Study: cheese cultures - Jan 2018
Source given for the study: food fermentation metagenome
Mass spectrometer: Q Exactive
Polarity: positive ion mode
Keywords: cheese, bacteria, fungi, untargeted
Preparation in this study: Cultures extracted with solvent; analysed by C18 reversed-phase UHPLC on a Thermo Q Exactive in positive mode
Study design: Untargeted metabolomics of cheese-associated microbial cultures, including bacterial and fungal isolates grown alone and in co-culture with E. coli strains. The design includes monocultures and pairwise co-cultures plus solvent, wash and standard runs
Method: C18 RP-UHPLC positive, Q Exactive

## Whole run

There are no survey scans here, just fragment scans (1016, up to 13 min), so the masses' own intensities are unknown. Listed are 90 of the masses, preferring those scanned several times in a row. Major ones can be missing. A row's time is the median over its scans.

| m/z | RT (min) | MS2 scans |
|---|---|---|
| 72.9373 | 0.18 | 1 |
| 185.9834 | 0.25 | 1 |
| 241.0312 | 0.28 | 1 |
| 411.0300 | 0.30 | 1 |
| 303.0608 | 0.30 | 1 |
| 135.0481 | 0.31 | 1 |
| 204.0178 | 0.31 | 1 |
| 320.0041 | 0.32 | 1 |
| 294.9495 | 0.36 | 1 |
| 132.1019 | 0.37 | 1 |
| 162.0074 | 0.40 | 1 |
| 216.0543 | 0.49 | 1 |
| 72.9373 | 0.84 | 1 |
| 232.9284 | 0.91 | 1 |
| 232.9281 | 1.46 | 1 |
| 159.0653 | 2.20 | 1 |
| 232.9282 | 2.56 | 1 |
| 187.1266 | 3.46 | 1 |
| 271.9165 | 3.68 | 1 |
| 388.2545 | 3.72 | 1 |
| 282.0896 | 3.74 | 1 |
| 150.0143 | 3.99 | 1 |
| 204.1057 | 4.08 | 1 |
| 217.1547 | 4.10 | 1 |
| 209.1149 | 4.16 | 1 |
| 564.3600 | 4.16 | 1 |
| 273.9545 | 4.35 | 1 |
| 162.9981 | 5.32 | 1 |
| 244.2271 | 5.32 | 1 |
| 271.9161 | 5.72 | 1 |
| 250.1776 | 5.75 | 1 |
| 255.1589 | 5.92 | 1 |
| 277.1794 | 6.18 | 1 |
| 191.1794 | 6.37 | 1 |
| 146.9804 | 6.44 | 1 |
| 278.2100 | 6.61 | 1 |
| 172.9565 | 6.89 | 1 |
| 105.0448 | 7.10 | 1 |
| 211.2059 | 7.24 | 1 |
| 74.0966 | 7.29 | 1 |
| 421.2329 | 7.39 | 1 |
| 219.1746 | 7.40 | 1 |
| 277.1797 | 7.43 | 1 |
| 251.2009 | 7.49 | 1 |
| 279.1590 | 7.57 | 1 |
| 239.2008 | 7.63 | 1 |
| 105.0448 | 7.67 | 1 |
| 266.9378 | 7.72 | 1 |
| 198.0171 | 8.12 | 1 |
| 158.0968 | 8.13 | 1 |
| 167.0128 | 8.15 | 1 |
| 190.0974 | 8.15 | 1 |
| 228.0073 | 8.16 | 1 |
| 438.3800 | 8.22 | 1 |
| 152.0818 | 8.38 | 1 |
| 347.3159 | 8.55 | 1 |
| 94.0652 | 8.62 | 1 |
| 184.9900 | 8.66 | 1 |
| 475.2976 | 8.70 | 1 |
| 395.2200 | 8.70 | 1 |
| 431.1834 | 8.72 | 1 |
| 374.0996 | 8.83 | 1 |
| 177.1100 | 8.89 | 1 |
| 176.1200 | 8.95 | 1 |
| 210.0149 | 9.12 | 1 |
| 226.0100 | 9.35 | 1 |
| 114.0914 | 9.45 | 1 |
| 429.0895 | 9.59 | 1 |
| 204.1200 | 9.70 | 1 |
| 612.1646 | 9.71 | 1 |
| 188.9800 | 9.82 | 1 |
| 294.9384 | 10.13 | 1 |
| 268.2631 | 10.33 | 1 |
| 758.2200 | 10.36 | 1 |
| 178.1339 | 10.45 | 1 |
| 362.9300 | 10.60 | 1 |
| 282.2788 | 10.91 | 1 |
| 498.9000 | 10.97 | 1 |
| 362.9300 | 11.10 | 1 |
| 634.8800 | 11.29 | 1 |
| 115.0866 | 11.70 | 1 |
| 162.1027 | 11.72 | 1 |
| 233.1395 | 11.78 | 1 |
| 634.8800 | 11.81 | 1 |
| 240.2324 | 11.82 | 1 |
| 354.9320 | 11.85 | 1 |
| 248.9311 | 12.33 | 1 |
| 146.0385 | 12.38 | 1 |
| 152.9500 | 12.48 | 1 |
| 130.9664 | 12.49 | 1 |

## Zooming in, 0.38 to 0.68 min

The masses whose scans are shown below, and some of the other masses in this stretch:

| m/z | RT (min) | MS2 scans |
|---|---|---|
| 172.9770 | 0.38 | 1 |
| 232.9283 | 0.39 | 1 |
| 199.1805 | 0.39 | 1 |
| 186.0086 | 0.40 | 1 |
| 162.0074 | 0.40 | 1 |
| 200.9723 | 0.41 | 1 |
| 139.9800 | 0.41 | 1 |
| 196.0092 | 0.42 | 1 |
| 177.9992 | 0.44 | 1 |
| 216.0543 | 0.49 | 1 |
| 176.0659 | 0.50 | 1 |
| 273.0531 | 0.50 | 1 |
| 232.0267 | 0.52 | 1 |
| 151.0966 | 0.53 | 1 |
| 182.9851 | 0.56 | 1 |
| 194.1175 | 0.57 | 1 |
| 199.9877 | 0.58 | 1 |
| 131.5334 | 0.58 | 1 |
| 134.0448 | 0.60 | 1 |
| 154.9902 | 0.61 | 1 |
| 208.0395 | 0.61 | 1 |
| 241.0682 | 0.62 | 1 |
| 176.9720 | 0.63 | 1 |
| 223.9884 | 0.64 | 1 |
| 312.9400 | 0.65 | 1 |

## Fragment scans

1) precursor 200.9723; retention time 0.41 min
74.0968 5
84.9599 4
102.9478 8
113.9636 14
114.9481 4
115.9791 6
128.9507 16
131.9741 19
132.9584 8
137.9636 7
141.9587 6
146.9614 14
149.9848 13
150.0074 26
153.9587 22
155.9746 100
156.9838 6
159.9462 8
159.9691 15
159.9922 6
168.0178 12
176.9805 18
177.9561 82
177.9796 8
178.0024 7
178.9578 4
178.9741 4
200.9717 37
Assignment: Likely inorganic or metal-containing ion.

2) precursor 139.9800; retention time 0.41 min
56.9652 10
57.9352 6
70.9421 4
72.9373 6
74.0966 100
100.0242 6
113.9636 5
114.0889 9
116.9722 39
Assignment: Likely inorganic or metal-containing ion.

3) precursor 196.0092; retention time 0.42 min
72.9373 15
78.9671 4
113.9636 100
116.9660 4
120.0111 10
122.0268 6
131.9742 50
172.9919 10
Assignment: Likely inorganic or metal-containing ion.

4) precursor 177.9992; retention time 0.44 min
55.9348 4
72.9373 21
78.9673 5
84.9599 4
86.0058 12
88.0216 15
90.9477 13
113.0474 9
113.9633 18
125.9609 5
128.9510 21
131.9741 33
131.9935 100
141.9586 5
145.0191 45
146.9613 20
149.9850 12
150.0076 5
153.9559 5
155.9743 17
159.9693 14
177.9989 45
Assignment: Ion formula probably C5H8NO2S2+. Class: Carboxylic acids and derivatives.
Peak assignments: 177.9989 = C5H8NO2S2+ precursor; 131.9935 = C4H6NS2+ loss of CH2O2; 88.0216 = C3H6NS+ loss of C2H2O2S; 86.0058 = C3H4NS+ loss of C2H4O2S; 78.9673 = CH3S2+ loss of C4H5NO2

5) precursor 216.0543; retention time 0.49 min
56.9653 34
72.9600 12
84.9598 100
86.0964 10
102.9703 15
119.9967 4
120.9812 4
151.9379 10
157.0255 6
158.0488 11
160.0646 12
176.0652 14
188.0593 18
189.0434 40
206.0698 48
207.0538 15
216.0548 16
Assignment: Reads as calcium adduct ion (CaC7H14NO4+).

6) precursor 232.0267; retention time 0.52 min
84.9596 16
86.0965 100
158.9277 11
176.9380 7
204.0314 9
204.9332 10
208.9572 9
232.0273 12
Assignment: Likely inorganic or metal-containing ion.

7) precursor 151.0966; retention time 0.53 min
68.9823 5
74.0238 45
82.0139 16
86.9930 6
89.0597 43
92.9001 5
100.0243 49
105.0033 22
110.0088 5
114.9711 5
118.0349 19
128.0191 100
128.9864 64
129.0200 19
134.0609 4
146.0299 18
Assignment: Composition C6H15O4+; not identified further. Much of the strong signal is not assigned to this ion.

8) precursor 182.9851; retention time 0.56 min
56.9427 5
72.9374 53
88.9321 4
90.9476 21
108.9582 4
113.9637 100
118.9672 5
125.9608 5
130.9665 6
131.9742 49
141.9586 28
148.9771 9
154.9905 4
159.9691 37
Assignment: Likely inorganic or metal-containing ion.

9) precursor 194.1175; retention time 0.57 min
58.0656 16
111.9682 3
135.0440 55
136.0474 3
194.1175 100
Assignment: Ion C11H16NO2+, likely [M]+ of C11H16NO2; structure open.
Peak assignments: 194.1175 = C11H16NO2+ precursor; 135.0440 = C8H7O2+ loss of C3H9N; 58.0656 = C3H8N+
Candidates for C11H16NO2 [M]+, with the chance of each: (4-carboxyphenyl)methyl-trimethylazanium, C[N+](C)(C)Cc1ccc(C(=O)O)cc1 57%; (3-carboxyphenyl)methyl-trimethylazanium, C[N+](C)(C)Cc1cccc(C(=O)O)c1 6%; other 37%

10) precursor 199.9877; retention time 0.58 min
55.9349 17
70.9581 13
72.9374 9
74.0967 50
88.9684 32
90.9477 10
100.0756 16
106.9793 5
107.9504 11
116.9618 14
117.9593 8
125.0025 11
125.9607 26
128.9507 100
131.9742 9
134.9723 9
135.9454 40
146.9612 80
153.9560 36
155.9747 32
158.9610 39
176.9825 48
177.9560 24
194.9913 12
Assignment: Likely inorganic or metal-containing ion.

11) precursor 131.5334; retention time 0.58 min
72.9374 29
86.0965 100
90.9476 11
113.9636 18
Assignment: Likely inorganic or metal-containing ion.

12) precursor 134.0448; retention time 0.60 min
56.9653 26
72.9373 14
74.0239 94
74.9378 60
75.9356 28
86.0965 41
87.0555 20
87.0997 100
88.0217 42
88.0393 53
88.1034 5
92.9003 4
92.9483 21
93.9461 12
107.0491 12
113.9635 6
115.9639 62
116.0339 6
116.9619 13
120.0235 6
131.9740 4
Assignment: Composition C4H8NO4+; not identified further. This scan alone may not settle the call. Much of the strong signal is not assigned to this ion.

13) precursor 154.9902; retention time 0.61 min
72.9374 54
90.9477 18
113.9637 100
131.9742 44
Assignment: Likely inorganic or metal-containing ion.

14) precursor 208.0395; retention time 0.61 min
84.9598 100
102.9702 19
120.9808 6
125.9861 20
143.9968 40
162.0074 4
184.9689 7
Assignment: Reads as calcium adduct ion (CaC7H10N3O2+).

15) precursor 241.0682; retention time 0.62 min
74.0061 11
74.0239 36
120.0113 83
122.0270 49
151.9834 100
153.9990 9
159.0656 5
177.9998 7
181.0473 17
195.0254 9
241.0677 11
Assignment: Composition C9H14NaO6+; not identified further. This scan alone may not settle the call. Much of the strong signal is not assigned to this ion.

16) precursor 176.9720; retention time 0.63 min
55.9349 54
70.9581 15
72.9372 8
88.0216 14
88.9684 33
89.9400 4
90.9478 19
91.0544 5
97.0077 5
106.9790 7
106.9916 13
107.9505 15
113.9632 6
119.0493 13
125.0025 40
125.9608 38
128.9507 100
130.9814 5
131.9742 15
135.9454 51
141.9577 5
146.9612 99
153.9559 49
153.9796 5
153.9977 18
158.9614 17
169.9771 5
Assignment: Likely inorganic or metal-containing ion.

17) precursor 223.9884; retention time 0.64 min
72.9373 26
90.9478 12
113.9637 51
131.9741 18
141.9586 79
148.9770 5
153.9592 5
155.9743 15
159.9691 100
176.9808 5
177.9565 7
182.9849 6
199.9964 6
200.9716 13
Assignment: Likely inorganic or metal-containing ion.

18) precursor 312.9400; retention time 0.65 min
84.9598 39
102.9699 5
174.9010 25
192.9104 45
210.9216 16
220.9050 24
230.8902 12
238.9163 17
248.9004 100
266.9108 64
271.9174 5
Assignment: Likely inorganic or metal-containing ion.

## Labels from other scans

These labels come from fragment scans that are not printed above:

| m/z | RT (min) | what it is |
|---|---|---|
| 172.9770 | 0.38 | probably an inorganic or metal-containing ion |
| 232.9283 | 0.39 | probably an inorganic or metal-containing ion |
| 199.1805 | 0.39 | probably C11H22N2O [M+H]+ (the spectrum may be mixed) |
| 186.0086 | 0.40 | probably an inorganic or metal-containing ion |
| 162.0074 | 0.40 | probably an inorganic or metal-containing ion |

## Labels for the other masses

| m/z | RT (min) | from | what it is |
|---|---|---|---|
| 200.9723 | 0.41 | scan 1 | probably an inorganic or metal-containing ion |
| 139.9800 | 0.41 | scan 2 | probably an inorganic or metal-containing ion |
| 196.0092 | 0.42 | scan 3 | probably an inorganic or metal-containing ion |
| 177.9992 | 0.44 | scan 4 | tentatively C5H8NO2S2+ |
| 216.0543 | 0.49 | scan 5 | probably a calcium adduct ion |
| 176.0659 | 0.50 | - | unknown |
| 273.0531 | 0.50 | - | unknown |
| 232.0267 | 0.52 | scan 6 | probably an inorganic or metal-containing ion |
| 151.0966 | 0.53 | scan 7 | probably C6H15O4+ (the spectrum may be mixed) |
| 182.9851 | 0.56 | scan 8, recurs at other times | probably an inorganic or metal-containing ion (perhaps background, or a peak's tail) |
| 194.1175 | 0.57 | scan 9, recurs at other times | probably C11H16NO2 [M]+ (perhaps background, or a peak's tail) |
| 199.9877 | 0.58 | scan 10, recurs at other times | probably an inorganic or metal-containing ion (perhaps background, or a peak's tail) |
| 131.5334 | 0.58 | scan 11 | probably an inorganic or metal-containing ion |
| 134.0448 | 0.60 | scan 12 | probably C4H8NO4+ (the spectrum may be mixed) |
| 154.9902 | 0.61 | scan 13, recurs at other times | probably an inorganic or metal-containing ion (perhaps background, or a peak's tail) |
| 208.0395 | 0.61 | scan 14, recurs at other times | probably a calcium adduct ion (perhaps background, or a peak's tail) |
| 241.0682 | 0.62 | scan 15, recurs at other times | probably C9H14NaO6+ (the spectrum may be mixed) (perhaps background, or a peak's tail) |
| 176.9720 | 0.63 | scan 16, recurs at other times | probably an inorganic or metal-containing ion (perhaps background, or a peak's tail) |
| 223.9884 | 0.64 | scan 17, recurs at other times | probably an inorganic or metal-containing ion (perhaps background, or a peak's tail) |
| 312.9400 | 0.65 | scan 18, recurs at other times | probably an inorganic or metal-containing ion (perhaps background, or a peak's tail) |